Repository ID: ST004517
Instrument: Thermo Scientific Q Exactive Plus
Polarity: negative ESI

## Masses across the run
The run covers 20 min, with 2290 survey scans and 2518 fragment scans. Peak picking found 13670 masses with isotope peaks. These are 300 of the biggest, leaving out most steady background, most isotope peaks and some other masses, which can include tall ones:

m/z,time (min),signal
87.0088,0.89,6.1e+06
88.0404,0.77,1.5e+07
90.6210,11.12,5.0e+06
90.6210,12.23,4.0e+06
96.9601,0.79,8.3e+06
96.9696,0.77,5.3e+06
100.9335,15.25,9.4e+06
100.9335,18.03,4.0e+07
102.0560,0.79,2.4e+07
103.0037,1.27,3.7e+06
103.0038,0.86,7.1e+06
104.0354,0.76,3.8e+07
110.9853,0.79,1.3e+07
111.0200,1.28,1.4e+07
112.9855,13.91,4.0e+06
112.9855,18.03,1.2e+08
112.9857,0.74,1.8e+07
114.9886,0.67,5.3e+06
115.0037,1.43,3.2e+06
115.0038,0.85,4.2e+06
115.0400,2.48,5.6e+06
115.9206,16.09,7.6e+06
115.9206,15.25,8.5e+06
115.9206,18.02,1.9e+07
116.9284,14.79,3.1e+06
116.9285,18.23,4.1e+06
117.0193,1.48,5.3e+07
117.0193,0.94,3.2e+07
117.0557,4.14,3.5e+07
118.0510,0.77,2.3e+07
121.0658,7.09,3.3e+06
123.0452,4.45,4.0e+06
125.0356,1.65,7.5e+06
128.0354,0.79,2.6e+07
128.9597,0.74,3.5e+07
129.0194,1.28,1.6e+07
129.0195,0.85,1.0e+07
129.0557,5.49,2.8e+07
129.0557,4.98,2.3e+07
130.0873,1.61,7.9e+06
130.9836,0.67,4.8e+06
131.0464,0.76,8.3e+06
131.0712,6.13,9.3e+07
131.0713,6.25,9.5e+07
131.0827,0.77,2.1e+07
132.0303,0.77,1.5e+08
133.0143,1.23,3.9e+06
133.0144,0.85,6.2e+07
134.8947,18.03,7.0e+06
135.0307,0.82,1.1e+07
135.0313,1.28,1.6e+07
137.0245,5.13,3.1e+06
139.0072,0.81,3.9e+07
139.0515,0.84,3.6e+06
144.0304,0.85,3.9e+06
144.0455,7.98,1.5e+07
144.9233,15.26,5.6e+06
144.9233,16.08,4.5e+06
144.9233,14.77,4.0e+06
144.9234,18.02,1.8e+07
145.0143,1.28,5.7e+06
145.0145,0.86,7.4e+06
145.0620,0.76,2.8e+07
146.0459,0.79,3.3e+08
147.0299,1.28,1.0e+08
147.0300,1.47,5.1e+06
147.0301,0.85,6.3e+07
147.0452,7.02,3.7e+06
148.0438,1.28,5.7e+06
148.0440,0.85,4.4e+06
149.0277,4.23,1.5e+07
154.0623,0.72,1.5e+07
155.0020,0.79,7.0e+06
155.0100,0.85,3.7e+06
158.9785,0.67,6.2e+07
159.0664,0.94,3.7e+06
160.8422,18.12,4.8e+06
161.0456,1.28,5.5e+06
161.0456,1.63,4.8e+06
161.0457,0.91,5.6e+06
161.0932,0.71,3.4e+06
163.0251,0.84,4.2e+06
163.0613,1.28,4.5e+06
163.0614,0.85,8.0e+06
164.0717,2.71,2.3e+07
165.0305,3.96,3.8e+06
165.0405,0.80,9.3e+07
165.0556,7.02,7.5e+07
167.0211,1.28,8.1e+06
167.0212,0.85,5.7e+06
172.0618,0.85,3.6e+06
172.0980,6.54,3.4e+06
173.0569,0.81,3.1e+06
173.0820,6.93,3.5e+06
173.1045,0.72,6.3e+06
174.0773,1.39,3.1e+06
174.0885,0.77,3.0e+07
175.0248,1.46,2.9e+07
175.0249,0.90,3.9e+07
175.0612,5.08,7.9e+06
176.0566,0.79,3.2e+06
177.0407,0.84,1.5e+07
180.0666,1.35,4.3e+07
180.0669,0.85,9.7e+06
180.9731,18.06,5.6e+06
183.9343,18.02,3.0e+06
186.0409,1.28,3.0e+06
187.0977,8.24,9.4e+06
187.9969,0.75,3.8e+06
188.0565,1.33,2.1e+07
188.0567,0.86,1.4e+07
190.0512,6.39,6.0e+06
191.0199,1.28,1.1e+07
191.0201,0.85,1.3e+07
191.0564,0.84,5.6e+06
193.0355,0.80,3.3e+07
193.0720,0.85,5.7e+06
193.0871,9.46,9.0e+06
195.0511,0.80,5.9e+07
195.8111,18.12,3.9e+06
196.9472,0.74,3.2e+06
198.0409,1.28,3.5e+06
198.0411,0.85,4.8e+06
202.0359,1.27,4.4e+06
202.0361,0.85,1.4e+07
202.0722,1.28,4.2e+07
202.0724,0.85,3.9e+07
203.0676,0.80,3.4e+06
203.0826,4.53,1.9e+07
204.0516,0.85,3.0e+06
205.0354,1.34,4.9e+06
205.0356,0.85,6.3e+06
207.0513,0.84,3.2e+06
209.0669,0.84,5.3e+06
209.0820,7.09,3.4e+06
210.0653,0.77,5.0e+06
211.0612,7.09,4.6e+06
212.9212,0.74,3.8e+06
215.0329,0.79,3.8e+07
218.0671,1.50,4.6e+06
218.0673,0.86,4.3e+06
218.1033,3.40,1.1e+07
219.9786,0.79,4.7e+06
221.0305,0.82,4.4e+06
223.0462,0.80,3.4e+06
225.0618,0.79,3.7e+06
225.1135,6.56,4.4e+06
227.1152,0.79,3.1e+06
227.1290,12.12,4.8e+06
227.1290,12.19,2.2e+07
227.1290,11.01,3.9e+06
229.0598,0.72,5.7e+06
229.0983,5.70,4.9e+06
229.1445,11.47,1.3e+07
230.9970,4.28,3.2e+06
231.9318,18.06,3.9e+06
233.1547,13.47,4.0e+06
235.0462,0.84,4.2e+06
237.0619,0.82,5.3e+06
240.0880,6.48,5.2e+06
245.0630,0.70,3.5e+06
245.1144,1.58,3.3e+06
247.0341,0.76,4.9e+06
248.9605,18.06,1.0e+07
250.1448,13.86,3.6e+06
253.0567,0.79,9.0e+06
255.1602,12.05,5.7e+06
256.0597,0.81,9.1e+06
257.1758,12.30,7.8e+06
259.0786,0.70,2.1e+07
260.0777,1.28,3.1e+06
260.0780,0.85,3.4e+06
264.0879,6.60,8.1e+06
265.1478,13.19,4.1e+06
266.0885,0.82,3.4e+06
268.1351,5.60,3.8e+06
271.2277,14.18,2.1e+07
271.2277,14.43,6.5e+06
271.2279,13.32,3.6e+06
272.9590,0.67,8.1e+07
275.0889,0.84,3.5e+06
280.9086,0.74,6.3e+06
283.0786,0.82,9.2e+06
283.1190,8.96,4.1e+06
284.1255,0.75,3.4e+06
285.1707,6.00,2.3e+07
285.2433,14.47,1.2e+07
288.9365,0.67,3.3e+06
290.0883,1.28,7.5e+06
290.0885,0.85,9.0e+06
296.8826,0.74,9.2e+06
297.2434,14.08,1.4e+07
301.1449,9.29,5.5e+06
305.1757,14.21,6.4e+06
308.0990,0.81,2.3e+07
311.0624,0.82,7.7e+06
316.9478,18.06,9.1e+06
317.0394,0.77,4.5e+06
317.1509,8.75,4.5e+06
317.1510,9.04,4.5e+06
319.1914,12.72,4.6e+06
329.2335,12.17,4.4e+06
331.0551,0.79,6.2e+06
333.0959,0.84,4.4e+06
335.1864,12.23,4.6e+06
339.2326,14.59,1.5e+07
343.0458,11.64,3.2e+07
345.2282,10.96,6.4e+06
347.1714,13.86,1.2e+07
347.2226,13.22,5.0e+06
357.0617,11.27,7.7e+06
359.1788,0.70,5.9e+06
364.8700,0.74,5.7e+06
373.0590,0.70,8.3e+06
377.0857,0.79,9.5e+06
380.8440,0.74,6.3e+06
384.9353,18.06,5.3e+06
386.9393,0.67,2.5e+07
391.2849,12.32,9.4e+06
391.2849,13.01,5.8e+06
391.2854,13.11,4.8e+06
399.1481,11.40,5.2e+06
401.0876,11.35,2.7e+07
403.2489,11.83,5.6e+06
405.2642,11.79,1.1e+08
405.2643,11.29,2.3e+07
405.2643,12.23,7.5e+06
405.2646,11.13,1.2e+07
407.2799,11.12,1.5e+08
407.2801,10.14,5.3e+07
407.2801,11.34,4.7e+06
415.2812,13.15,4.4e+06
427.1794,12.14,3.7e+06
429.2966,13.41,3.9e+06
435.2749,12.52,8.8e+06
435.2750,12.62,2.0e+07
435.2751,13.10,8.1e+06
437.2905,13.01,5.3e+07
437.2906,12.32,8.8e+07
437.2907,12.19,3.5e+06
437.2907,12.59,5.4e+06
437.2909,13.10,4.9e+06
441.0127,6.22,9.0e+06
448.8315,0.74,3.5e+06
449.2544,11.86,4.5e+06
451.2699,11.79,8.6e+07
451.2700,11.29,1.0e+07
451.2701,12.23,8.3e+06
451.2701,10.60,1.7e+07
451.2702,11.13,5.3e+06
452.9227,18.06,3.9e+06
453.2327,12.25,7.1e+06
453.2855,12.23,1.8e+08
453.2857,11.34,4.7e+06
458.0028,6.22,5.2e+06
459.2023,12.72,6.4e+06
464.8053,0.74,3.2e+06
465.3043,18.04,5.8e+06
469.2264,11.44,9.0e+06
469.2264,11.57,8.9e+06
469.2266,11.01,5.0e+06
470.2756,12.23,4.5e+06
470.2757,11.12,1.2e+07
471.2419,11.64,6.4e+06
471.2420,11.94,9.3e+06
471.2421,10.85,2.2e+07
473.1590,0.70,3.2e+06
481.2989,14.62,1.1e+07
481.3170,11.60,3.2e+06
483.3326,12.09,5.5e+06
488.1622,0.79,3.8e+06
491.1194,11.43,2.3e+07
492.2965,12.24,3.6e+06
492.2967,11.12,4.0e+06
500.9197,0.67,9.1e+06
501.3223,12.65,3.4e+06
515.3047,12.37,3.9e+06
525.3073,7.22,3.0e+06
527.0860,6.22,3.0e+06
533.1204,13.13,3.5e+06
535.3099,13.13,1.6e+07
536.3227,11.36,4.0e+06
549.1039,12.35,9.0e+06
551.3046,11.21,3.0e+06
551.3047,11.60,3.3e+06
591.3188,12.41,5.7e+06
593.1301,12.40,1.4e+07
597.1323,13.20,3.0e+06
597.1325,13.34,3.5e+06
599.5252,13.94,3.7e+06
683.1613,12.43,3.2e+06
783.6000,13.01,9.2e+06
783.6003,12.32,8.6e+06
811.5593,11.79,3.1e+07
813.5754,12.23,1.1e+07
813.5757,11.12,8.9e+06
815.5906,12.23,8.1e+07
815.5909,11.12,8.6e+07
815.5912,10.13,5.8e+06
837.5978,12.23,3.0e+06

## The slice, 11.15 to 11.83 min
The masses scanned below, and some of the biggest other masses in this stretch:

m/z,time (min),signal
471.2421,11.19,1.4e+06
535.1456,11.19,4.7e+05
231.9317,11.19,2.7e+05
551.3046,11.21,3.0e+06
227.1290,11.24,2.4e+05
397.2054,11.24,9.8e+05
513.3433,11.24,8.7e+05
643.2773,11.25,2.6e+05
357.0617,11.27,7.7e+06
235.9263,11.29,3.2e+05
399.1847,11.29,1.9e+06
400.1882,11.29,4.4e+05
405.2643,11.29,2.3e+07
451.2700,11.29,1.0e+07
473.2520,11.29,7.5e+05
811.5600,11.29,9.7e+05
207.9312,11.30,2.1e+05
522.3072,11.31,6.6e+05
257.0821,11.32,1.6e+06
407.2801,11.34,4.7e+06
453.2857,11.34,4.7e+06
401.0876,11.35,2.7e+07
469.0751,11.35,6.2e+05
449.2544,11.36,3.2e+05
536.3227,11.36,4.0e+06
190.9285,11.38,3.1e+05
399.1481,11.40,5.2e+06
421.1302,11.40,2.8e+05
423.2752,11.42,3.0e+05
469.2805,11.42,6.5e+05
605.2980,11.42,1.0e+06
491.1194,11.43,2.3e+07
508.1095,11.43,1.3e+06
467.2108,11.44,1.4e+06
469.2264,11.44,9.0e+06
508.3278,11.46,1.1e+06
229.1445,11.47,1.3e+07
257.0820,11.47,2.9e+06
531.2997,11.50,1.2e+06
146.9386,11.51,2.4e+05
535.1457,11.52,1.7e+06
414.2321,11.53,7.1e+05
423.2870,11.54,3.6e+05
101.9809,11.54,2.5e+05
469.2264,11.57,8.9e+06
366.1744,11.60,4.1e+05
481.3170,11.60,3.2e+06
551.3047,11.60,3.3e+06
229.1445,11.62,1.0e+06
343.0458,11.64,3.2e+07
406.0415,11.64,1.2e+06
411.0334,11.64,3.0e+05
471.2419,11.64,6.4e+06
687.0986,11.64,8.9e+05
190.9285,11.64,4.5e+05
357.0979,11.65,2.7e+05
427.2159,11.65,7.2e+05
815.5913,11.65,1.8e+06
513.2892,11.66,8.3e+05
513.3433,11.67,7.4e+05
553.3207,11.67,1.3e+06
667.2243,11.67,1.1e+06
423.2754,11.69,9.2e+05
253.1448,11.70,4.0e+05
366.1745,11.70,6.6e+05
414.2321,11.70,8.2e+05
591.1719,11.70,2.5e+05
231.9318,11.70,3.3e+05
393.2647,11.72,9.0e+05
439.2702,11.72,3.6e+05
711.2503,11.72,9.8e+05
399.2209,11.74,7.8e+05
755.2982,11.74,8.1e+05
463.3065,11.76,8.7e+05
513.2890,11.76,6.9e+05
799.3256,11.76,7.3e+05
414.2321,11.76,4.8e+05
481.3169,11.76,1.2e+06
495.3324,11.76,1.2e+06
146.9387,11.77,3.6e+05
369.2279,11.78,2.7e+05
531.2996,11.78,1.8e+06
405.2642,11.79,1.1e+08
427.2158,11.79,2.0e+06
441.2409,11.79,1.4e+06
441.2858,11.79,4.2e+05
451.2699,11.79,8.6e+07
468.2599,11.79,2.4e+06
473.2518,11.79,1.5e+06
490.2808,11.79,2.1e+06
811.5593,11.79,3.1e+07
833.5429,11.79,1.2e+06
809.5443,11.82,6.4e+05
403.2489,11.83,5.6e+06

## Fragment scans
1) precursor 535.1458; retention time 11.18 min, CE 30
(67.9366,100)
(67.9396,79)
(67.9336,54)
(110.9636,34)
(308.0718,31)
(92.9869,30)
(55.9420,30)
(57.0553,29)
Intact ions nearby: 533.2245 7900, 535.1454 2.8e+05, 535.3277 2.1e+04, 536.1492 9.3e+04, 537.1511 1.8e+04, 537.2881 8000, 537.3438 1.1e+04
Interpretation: Best ion formula, uncertain: C25H27O13-. A better scan would help confirm this. Some main peaks are unassigned, so the spectrum may be mixed.

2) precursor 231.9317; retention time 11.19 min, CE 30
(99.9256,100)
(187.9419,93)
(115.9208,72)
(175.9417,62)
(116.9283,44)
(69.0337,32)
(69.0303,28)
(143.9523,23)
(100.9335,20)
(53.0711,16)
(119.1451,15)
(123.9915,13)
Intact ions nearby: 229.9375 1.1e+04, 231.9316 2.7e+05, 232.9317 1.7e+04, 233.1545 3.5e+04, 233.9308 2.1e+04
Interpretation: Likely inorganic or metal-containing ion. Confidence 0.80.

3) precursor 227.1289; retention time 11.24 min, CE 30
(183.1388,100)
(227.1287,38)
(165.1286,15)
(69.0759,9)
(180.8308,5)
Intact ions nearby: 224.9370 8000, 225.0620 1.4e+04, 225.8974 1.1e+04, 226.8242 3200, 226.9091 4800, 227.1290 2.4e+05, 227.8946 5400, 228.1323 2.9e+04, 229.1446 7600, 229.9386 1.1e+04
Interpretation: A weak lead: FA 12:2;O2, C12H20O4, [M-H]-. Confidence 0.52.
Annotated peaks: 227.1287 precursor; 183.1388 C11H19O2- (CO2 lost); 165.1286 C11H17O- (CH2O3 lost)

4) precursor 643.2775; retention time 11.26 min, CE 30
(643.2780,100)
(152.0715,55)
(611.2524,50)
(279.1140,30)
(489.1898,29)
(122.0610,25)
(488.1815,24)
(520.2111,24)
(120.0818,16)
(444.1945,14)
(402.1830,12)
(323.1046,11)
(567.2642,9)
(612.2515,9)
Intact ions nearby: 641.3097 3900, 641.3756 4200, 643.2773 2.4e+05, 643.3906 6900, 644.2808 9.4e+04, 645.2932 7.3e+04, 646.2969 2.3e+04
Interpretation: The ion is C35H39N4O8-. Confidence 1.00. Class: Tetrapyrroles and derivatives.
Annotated peaks: 643.2780 precursor; 611.2524 C34H35N4O7- (CH4O lost); 489.1898 C27H27N3O6-•; 488.1815 C27H26N3O6-; 402.1830 C24H24N3O3-; 323.1046 C18H15N2O4-; 279.1140 C17H15N2O2-; 152.0715 C8H10NO2-; 122.0610 C7H8NO-; 120.0818 C8H10N-

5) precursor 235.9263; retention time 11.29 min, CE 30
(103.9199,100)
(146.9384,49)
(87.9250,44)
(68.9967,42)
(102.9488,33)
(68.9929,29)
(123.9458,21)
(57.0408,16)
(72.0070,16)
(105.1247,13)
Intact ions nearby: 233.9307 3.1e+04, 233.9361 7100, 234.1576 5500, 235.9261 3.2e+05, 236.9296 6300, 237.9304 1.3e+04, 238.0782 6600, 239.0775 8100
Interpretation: Likely inorganic or metal-containing ion. Confidence 0.80.

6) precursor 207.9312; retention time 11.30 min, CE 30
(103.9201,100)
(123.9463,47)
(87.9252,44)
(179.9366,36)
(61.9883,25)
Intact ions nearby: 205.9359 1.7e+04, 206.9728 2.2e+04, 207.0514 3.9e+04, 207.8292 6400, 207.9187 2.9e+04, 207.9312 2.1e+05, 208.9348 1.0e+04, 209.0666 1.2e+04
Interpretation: Likely inorganic or metal-containing ion. Confidence 0.65.

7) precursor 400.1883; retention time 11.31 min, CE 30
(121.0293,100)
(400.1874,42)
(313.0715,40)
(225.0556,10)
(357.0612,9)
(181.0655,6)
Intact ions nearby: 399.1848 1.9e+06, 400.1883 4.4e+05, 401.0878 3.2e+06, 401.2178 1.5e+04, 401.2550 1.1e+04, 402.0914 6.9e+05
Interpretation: Best ion formula, uncertain: C20H31O6S-. The selected precursor is its M+1 isotope peak. Confidence 0.72.

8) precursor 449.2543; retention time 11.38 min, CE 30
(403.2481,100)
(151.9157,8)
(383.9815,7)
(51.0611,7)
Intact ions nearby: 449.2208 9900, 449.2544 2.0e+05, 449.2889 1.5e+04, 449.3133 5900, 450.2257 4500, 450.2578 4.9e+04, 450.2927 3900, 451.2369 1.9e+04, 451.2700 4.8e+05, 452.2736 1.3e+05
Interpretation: The ion is C25H37O7-. Confidence 0.93.
Annotated peaks: 403.2481 C24H35O5- (CH2O2 lost)

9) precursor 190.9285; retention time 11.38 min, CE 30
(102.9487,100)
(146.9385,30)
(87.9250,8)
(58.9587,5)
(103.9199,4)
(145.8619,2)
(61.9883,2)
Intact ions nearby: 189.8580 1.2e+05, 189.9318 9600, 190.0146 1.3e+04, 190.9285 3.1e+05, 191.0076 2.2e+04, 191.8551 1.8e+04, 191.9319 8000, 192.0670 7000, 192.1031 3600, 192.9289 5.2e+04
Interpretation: Likely inorganic or metal-containing ion. Confidence 0.80.

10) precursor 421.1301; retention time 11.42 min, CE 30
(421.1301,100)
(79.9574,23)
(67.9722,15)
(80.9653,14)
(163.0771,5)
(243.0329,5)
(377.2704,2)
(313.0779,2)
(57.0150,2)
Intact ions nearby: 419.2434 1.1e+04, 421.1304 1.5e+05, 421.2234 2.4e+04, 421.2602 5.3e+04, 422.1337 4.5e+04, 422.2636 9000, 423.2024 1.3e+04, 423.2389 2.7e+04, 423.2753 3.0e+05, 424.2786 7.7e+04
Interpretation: Ion C19H26NaO7S-, likely [M+Na-2H]- of C19H28O7S; structure open. Another ion of the same compound would help confirm this. Confidence 0.90.
Annotated peaks: 421.1301 precursor; 243.0329 C10H11O5S-; 163.0771 C10H11O2-; 80.9653 HO3S-; 67.9722 C3S-•

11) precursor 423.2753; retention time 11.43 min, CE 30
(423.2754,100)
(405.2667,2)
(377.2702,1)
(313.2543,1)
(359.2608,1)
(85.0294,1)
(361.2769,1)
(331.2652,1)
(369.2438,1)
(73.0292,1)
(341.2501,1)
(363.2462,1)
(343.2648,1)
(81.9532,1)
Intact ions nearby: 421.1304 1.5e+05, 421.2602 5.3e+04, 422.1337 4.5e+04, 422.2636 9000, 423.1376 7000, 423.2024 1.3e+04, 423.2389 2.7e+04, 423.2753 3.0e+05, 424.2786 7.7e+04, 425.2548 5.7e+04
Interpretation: The ion is C24H39O6-. A better scan would help confirm this.

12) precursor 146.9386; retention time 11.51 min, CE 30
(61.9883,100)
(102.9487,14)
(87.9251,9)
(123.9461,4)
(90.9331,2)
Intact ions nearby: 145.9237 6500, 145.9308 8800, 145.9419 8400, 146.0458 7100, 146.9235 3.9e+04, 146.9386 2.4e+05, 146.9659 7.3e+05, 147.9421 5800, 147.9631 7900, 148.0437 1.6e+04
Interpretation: Likely inorganic or metal-containing ion. Confidence 0.80. The spectrum may be mixed.

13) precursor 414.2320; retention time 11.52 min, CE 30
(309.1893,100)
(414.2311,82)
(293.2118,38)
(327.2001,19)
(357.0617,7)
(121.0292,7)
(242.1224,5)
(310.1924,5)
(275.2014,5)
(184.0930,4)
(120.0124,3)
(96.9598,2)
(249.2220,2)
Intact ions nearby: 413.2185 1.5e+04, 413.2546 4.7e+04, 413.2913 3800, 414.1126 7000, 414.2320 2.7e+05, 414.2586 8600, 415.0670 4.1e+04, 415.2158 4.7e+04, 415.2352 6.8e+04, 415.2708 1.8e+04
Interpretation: Ion C21H36NO5S-, likely [M-H]- of C21H37NO5S; structure open. A better scan would help confirm this. Confidence 0.90.
Annotated peaks: 414.2311 precursor; 327.2001 C18H31O3S- (C3H5NO2 lost); 309.1893 C18H29O2S-; 293.2118 C18H29O3-; 275.2014 C18H27O2-; 242.1224 C12H20NO2S-; 121.0292 C7H5O2-

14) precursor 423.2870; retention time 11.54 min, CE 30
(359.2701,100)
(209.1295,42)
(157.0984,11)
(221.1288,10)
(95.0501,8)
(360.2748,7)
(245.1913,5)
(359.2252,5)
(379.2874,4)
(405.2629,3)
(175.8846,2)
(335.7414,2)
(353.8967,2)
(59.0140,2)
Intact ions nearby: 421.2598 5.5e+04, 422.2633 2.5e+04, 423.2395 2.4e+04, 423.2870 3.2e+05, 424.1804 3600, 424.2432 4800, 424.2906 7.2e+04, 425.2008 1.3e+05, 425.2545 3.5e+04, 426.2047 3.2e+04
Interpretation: Formula only (level 4): ion C23H39N2O5-; adduct uncertain.
Annotated peaks: 359.2701 C22H35N2O2- (CH2O2 + H2O lost); 245.1913 C17H25O-; 221.1288 C12H17N2O2-; 209.1295 C11H17N2O2-; 157.0984 C7H13N2O2-; 95.0501 C6H7O-

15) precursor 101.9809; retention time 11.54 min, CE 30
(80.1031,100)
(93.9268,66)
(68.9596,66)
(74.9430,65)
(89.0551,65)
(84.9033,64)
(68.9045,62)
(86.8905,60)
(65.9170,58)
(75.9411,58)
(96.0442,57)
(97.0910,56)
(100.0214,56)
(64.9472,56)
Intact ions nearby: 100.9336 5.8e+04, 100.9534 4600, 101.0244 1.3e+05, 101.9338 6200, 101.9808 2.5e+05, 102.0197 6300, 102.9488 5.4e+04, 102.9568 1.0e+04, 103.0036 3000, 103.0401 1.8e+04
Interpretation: Likely inorganic or metal-containing ion. Confidence 0.65.

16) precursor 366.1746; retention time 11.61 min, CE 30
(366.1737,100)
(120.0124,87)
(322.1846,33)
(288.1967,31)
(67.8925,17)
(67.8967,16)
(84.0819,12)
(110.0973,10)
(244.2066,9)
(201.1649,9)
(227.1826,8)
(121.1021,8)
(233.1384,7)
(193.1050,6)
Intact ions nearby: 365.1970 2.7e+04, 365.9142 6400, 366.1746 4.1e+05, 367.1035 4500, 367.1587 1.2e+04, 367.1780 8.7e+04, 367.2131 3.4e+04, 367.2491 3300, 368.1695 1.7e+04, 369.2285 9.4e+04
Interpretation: Ion C19H28NO4S-, likely [M-H]- of C19H29NO4S; structure open. Confidence 0.96. Class: Carboxylic acids and derivatives.
Annotated peaks: 366.1737 precursor; 322.1846 C18H28NO2S- (CO2 lost); 288.1967 C18H26NO2- (CH2O2S lost); 244.2066 C17H26N-; 201.1649 C15H21-; 193.1050 C12H17S-; 121.1021 C9H13-; 120.0124 C3H6NO2S-; 110.0973 C7H12N-; 84.0819 C5H10N-

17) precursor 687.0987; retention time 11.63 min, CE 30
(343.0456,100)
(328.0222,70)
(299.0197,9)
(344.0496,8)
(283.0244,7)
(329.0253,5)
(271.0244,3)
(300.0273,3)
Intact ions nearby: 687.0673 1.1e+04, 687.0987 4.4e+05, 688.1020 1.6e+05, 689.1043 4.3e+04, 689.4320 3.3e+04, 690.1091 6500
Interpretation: Best ion formula, uncertain: C34H23O16-. Another ion of the same compound would help confirm this. Confidence 0.86.
Annotated peaks: 343.0456 C17H11O8-

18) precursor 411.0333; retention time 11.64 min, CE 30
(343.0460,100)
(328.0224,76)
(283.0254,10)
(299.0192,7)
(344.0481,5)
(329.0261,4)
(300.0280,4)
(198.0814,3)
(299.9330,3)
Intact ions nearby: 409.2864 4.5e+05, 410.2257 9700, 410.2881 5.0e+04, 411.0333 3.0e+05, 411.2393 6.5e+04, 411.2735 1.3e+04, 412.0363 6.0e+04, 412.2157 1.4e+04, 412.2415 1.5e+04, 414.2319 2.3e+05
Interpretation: Ion C18H12NaO10-, likely [M-H+HCOONa]- of C17H12O8; structure open. Another ion of the same compound would help confirm this. Confidence 0.71.
Annotated peaks: 343.0460 C17H11O8- (CHNaO2 lost)

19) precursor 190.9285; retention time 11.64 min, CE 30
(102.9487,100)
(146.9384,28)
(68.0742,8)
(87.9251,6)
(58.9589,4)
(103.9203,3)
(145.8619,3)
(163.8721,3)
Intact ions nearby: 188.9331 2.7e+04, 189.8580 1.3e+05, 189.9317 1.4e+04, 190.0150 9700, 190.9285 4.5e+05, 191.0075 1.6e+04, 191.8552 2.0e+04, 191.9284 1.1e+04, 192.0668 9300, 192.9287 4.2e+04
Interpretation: Likely inorganic or metal-containing ion. Confidence 0.80.

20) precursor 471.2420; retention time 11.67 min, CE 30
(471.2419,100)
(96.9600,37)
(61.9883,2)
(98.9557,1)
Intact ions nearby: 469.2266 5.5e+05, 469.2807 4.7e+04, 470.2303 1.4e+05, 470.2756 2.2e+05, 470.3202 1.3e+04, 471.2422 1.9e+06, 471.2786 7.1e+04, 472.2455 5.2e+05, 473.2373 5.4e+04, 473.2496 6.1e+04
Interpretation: [M-H]- of C24H40O7S; a weak lead is Ursodeoxycholic acid 3-sulfate, CC(CCC(=O)O)C1CCC2C3C(O)CC4CC(OS(=O)(=O)O)CCC4(C)C3CCC12C or something close to it. Confidence 0.70. Class: Steroids and steroid derivatives.
Possible structures for C24H40O7S [M-H]- (probability): 0.10 Ursodeoxycholic acid 3-sulfate, CC(CCC(=O)O)C1CCC2C3C(O)CC4CC(OS(=O)(=O)O)CCC4(C)C3CCC12C; 0.09 3-Ketopetromyzonol sulfate, CC(CCCOS(=O)(=O)O)C1CCC2C3C(O)CC4CC(=O)CCC4(C)C3CC(O)C12C; 0.05 CC(CCCOS(=O)(=O)O)C1CCCC2C1C(O)CC1C2C(O)CC2CC(=O)CCC21C; 0.05 deoxycholic acid 12-sulfate, CC(CCC(=O)O)C1CCC2C3CCC4CC(O)CCC4(C)C3CC(OS(=O)(=O)O)C12C; 0.71 something else
Annotated peaks: 471.2419 precursor; 96.9600 HO4S-

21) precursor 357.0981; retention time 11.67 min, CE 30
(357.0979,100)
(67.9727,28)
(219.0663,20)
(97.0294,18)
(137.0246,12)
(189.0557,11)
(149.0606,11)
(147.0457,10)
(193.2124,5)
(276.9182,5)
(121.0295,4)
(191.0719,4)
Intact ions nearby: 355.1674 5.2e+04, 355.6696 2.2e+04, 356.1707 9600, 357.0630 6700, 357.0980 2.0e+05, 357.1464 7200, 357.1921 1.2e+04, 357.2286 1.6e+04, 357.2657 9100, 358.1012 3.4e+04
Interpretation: Best ion formula, uncertain: C19H17O7-. Confidence 0.79.
Possible structures for C19H18O7 [M-H]- (probability): 0.15 Oc1ccc(C2OCC3C(c4cc5c(cc4O)OCO5)OCC23)cc1O; 0.08 Oc1ccc(C2OCC3(O)C(c4ccc5c(c4)OCO5)OCC23)cc1O; 0.06 Oc1ccc(C2OCC3C(Oc4ccc5c(c4)OCO5)OCC23)cc1O; 0.71 something else
Annotated peaks: 357.0979 precursor; 219.0663 C12H11O4-; 191.0719 C11H11O3-; 189.0557 C11H9O3-; 149.0606 C9H9O2-; 147.0457 C9H7O2-; 137.0246 C7H5O3-; 121.0295 C7H5O2-; 97.0294 C5H5O2-

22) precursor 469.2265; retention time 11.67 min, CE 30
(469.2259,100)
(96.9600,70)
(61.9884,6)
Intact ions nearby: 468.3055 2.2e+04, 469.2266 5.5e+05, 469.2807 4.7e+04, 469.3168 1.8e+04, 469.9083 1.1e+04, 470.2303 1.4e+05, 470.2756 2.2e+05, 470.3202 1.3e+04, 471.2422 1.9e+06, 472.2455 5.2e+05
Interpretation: Ion C24H37O7S-, likely [M-H]- of C24H38O7S; structure open. Confidence 0.73. Class: Steroids and steroid derivatives. A better scan would help confirm this.
Annotated peaks: 469.2259 precursor; 96.9600 HO4S-

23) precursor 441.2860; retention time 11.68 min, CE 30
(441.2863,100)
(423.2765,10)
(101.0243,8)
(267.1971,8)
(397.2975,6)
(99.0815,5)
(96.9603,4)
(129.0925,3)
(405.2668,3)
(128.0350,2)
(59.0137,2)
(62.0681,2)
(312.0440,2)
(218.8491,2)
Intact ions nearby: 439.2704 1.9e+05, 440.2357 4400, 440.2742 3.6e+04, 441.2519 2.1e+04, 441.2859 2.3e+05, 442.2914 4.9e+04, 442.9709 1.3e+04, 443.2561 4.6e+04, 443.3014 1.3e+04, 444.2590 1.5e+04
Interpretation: Ion C24H41O7-, likely [M-H]- of C24H42O7; structure open.

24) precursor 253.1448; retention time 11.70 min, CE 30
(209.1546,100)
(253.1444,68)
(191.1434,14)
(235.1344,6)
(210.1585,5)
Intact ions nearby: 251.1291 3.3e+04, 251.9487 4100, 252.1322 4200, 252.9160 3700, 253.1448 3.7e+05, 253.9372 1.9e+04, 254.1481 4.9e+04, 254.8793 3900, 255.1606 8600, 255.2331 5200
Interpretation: Ion C14H21O4-, likely [M-H]- of C14H22O4; structure open. Confidence 0.98.
Possible structures for C14H22O4 [M-H]- (probability): 0.09 6-methyl-2-(4-methylpent-3-enyl)hept-2-enedioic acid, CC(C)=CCCC(=CCCC(C)C(=O)O)C(=O)O; 0.09 CC(=CCCC(C)C(=O)O)CCC=C(C)C(=O)O (in silico); 0.04 2,4,7,9-tetramethyldeca-2,8-dienedioic acid, CC(=CC(C)CCC(C)C=C(C)C(=O)O)C(=O)O; 0.78 something else
Annotated peaks: 253.1444 precursor; 235.1344 C14H19O3- (H2O lost); 209.1546 C13H21O2- (CO2 lost); 191.1434 C13H19O- (CH2O3 lost)

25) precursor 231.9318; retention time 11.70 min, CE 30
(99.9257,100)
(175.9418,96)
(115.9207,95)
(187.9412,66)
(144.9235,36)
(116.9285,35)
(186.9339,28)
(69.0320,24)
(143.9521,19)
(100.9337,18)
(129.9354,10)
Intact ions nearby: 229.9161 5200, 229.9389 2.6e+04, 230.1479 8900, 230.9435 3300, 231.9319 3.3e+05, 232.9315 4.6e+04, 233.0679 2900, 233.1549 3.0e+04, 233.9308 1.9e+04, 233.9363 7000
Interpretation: Likely inorganic or metal-containing ion. Confidence 0.80.

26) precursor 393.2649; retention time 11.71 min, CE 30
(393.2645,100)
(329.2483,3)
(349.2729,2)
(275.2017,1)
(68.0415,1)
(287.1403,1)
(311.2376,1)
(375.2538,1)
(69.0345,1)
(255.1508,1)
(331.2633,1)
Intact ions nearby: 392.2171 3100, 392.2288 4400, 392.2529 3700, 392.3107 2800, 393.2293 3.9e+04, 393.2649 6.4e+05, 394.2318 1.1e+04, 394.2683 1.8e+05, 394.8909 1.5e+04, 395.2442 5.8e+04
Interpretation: Likely Norcholic acid, CC(CC(=O)O)C1CCC2C3C(O)CC4CC(O)CCC4(C)C3CC(O)C12C or a close isomer (C23H38O5, [M-H]-). Confidence 0.77. Class: Steroids and steroid derivatives.
Possible structures for C23H38O5 [M-H]- (probability): 0.13 Norcholic acid, CC(CC(=O)O)C1CCC2C3C(O)CC4CC(O)CCC4(C)C3CC(O)C12C; 0.08 CC(CCC(=O)O)C1CCC2C3C(O)CC4CC(O)CCC4C3CC(O)C12C; 0.08 CC(CCC(=O)O)C1CCC2C1C(O)CC1C2C(O)CC2CC(O)CCC21C; 0.07 Noravicholic acid, CC(CC(=O)O)C1C(O)CC2C3C(O)CC4CC(O)CCC4(C)C3CCC21C; 0.05 CC12CCC(O)CC1CC(O)C1C2CC(O)C2(C)C(CCCC(=O)O)CCC12; 0.59 something else
Annotated peaks: 393.2645 precursor; 375.2538 C23H35O4- (H2O lost); 331.2633 C22H35O2- (CH2O3 lost); 329.2483 C22H33O2- (CH2O2 + H2O lost); 311.2376 C22H31O-; 275.2017 C18H27O2-; 69.0345 C4H5O-

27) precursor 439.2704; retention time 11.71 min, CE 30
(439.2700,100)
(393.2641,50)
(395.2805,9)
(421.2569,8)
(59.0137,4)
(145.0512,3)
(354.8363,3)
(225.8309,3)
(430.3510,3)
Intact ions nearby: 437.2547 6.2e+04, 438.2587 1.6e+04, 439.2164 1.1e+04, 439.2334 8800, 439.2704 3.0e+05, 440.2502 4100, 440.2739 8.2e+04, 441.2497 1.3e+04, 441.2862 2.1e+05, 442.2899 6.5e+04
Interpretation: Appears at about the same time as scan 26, and the two masses fit one molecule, C23H38O5, as [M-H]- there and [M+HCOO]- here. The ion is then C24H39O7-.
Annotated peaks: 439.2700 precursor; 395.2805 C23H39O5- (CO2 lost); 393.2641 C23H37O5- (CH2O2 lost); 145.0512 C6H9O4-; 59.0137 C2H3O2-

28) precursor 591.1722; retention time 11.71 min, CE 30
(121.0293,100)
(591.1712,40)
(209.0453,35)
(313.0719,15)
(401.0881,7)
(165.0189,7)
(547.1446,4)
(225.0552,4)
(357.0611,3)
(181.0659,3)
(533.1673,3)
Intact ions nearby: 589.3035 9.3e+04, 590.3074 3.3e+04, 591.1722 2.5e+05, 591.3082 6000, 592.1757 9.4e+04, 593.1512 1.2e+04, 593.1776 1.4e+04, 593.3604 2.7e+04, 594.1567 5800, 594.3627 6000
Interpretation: Ion C28H31O14-, likely [M-H]- of C28H32O14; structure open. Confidence 0.91.
Annotated peaks: 591.1712 precursor; 547.1446 C26H27O13- (C2H4O lost); 401.0881 C20H17O9-; 313.0719 C17H13O6-; 225.0552 C14H9O3-; 209.0453 C10H9O5-; 165.0189 C8H5O4-; 121.0293 C7H5O2-

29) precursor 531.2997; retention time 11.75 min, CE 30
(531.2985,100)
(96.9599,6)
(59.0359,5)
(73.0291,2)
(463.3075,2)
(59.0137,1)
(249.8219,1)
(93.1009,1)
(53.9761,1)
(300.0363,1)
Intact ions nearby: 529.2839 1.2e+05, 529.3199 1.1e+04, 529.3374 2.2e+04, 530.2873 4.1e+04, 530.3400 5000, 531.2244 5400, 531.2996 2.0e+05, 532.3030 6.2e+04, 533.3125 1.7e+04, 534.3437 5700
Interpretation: [M-H]- of C27H48O8S; a weak lead is 5b-Cyprinol sulfate, CC(CCCC(CO)COS(=O)(=O)O)C1CCC2C3C(O)CC4CC(O)CCC4(C)C3CC(O)C12C or something close to it. Confidence 0.63. Class: Steroids and steroid derivatives.
Possible structures for C27H48O8S [M-H]- (probability): 0.49 5b-Cyprinol sulfate, CC(CCCC(CO)COS(=O)(=O)O)C1CCC2C3C(O)CC4CC(O)CCC4(C)C3CC(O)C12C; 0.51 something else
Annotated peaks: 531.2985 precursor; 463.3075 C27H43O6-; 96.9599 HO4S-; 73.0291 C3H5O2-; 59.0137 C2H3O2-

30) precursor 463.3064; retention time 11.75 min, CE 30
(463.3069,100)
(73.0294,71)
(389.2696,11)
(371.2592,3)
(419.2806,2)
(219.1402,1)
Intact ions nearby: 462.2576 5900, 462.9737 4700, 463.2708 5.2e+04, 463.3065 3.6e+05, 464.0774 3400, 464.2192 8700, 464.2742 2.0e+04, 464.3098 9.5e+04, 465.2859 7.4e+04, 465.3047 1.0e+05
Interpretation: Elutes with scan 29, which has this ion among its fragments, so it may be a piece broken off in the ion source. Without that clue: The ion is C27H43O6-. Confidence 1.00. Class: Steroids and steroid derivatives.
Annotated peaks: 463.3069 precursor; 389.2696 C24H37O4- (C3H6O2 lost); 371.2592 C24H35O3- (C3H8O3 lost); 73.0294 C3H5O2-

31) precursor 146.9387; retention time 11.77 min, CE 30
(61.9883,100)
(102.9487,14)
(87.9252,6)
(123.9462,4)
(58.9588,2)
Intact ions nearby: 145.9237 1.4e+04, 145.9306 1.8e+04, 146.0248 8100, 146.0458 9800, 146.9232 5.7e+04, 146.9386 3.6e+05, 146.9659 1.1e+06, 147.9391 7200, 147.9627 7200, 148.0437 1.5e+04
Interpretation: Likely inorganic or metal-containing ion. A better scan would help confirm this. Confidence 0.78. The spectrum may be mixed.

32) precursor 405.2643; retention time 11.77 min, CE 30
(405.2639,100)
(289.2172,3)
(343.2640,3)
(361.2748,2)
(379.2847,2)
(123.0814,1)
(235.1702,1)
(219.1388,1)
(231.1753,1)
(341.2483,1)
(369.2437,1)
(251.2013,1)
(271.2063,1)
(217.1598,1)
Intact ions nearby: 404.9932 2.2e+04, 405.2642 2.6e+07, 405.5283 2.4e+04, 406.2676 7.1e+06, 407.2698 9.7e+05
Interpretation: [M-H]- of C24H38O5. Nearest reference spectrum 7-Ketodeoxycholic acid, CC(CCC(=O)O)C1CCC2C3C(=O)CC4CC(O)CCC4(C)C3CC(O)C12C; the fit is partial, so an isomer is as likely. Class: Steroids and steroid derivatives.
Annotated peaks: 405.2639 precursor; 369.2437 C24H33O3- (2 H2O lost); 361.2748 C23H37O3- (CO2 lost); 343.2640 C23H35O2- (CH2O3 lost); 341.2483 C23H33O2- (CH2O2 + H2O lost); 289.2172 C19H29O2-; 271.2063 C19H27O-; 251.2013 C16H27O2-; 235.1702 C15H23O2-; 231.1753 C16H23O-; 219.1388 C14H19O2-; 217.1598 C15H21O-; 123.0814 C8H11O-

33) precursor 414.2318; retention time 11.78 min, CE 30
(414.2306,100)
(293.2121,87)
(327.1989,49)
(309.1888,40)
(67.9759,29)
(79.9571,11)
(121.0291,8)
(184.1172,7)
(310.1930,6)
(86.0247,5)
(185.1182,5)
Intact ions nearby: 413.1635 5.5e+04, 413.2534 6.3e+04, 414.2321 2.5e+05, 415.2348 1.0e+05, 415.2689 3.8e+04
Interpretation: Ranked ion formulas (unconfirmed): C21H36NO5S- 0.62. The first would be C21H37NO5S as [M-H]-. Assuming C21H36NO5S-: fragments: 327.1989 C18H31O3S-, 309.1888 C18H29O2S-, 293.2121 C18H29O3-, 185.1182 C10H17O3-, 184.1172 C10H18NS-, 121.0291 C7H5O2-, 86.0247 C3H4NO2-. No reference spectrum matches.

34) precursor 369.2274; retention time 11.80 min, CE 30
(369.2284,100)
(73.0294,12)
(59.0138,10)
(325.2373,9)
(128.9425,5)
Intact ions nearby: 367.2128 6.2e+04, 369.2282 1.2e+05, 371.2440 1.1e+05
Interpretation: Ion C20H33O6-, likely [M-H]- of C20H34O6; structure open. A better scan would help confirm this. Confidence 0.89.
Possible structures for C20H34O6 [M-H]- (probability): 0.16 7,14-dioxoicosanedioic acid, O=C(O)CCCCCC(=O)CCCCCCC(=O)CCCCCC(=O)O; 0.11 prostaglandin G1, CCCCCC(C=CC1C2CC(OO2)C1CCCCCCC(=O)O)OO; 0.04 O=C(O)CCCCCCC1OC1CCC1OC1CCCCCCC(=O)O; 0.69 something else
Annotated peaks: 369.2284 precursor; 325.2373 C19H33O4- (CO2 lost); 73.0294 C3H5O2-; 59.0138 C2H3O2-

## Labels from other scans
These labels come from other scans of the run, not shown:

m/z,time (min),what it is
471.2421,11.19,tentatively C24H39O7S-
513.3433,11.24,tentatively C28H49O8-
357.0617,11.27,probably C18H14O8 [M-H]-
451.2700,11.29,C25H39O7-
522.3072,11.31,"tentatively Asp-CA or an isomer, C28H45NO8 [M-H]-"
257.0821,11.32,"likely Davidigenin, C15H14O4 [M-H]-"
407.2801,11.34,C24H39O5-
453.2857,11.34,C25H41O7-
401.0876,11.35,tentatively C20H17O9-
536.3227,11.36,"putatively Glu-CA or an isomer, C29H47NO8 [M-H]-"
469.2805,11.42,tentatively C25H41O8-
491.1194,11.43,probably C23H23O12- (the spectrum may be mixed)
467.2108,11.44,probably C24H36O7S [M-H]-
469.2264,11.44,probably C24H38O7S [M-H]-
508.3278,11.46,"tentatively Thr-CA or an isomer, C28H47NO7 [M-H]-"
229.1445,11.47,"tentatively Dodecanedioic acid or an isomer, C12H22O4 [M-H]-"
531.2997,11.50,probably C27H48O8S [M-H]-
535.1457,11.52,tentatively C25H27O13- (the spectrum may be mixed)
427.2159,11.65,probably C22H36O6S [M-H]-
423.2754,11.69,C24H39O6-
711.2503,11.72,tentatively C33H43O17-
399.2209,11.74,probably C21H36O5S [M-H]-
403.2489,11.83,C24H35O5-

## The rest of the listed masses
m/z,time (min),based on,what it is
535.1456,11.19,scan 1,tentatively C25H27O13- (the spectrum may be mixed)
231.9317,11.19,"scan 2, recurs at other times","probably an inorganic or metal-containing ion (perhaps background, or a peak's tail)"
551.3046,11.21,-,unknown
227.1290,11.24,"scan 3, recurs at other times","tentatively FA 12:2;O2, C12H20O4 [M-H]- (perhaps background, or a peak's tail)"
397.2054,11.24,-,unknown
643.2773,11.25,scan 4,C35H39N4O8-
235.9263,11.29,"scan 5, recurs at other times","probably an inorganic or metal-containing ion (perhaps background, or a peak's tail)"
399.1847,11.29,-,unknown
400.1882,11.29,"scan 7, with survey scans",probably an isotope peak of 399.1847
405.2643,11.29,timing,probably [M-H]- of the molecule that gives 451.2700 (C24H38O5)
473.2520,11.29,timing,probably [M-H+HCOONa]- of the molecule that gives 451.2700 (C24H38O5)
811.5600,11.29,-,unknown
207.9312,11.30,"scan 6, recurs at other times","probably an inorganic or metal-containing ion (perhaps background, or a peak's tail)"
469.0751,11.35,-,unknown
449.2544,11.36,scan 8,C25H37O7-
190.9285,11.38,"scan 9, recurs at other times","probably an inorganic or metal-containing ion (perhaps background, or a peak's tail)"
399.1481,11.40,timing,probably [M-H]- of the molecule that gives 421.1302 (C19H28O7S)
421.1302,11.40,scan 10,probably C19H28O7S [M+Na-2H]-
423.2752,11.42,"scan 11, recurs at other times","probably C24H39O6- (perhaps background, or a peak's tail)"
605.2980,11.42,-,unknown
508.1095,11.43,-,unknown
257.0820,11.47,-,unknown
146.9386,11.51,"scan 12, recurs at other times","probably an inorganic or metal-containing ion (perhaps background, or a peak's tail)"
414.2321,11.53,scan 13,probably C21H37NO5S [M-H]-
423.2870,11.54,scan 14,C23H39N2O5-
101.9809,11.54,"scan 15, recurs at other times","probably an inorganic or metal-containing ion (perhaps background, or a peak's tail)"
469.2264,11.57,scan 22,probably C24H38O7S [M-H]-
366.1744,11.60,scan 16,probably C19H29NO4S [M-H]-
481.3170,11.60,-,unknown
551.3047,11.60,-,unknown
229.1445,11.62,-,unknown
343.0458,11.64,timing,probably [M-H]- of the molecule that gives 411.0334 (C17H12O8)
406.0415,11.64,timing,probably [M+NO3]- of the molecule that gives 411.0334 (C17H12O8)
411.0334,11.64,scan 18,probably C17H12O8 [M-H+HCOONa]-
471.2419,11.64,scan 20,"tentatively Ursodeoxycholic acid 3-sulfate or an isomer, C24H40O7S [M-H]-"
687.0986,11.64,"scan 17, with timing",probably [2M-H]- of the molecule that gives 411.0334 (C17H12O8)
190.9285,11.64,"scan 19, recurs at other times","probably an inorganic or metal-containing ion (perhaps background, or a peak's tail)"
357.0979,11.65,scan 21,tentatively C19H17O7-
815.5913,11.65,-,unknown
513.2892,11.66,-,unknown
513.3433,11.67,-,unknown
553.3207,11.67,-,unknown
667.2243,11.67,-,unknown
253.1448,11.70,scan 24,probably C14H22O4 [M-H]-
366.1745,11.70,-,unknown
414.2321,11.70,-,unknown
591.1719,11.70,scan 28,probably C28H32O14 [M-H]-
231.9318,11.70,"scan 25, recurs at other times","probably an inorganic or metal-containing ion (perhaps background, or a peak's tail)"
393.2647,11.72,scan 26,"likely Norcholic acid or an isomer, C23H38O5 [M-H]-"
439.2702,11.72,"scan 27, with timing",probably [M+HCOO]- of the molecule that gives 393.2647 (likely Norcholic acid or an isomer)
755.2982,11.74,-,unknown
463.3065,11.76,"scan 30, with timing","C27H43O6-, probably an in-source fragment of the molecule that gives 531.2996 (tentatively 5b-Cyprinol sulfate or an isomer)"
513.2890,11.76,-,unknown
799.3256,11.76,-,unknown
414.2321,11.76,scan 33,unknown
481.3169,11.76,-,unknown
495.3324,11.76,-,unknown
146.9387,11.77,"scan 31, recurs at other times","probably an inorganic or metal-containing ion (perhaps background, or a peak's tail)"
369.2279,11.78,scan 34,probably C20H34O6 [M-H]-
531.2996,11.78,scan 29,"tentatively 5b-Cyprinol sulfate or an isomer, C27H48O8S [M-H]-"
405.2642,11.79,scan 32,"tentatively 7-Ketodeoxycholic acid or an isomer, C24H38O5 [M-H]-"
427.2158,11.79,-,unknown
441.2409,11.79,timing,probably [M+Cl]- of the molecule that gives 405.2642 (tentatively 7-Ketodeoxycholic acid or an isomer)
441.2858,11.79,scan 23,probably C24H42O7 [M-H]-
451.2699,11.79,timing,probably [M+HCOO]- of the molecule that gives 405.2642 (tentatively 7-Ketodeoxycholic acid or an isomer)
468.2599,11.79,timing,probably [M+NO3]- of the molecule that gives 405.2642 (tentatively 7-Ketodeoxycholic acid or an isomer)
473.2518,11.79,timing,probably [M-H+HCOONa]- of the molecule that gives 405.2642 (tentatively 7-Ketodeoxycholic acid or an isomer)
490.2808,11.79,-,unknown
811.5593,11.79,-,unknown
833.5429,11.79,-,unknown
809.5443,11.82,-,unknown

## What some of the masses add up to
- At 11.29 min, 3 masses probably come from one molecule, C24H38O5: 451.2700 [M+HCOO]-, 405.2643 [M-H]- and 473.2520 [M-H+HCOONa]-.
- At 11.40 min, 2 masses probably come from one molecule, C19H28O7S: 421.1302 [M+Na-2H]- and 399.1481 [M-H]-.
- At 11.64 min, 4 masses probably come from one molecule, C17H12O8: 411.0334 [M-H+HCOONa]-, 343.0458 [M-H]-, 406.0415 [M+NO3]- and 687.0986 [2M-H]-.
- At 11.72 min, 2 masses probably come from one molecule, likely Norcholic acid or an isomer (C23H38O5): 393.2647 [M-H]- and 439.2702 [M+HCOO]-.
- At 11.78 min, 2 masses probably come from one molecule, tentatively 5b-Cyprinol sulfate or an isomer (C27H48O8S): 531.2996 [M-H]- and 463.3065 fragment.
- At 11.79 min, 5 masses probably come from one molecule, tentatively 7-Ketodeoxycholic acid or an isomer (C24H38O5): 405.2642 [M-H]-, 451.2699 [M+HCOO]-, 441.2409 [M+Cl]-, 468.2599 [M+NO3]- and 473.2518 [M-H+HCOONa]-.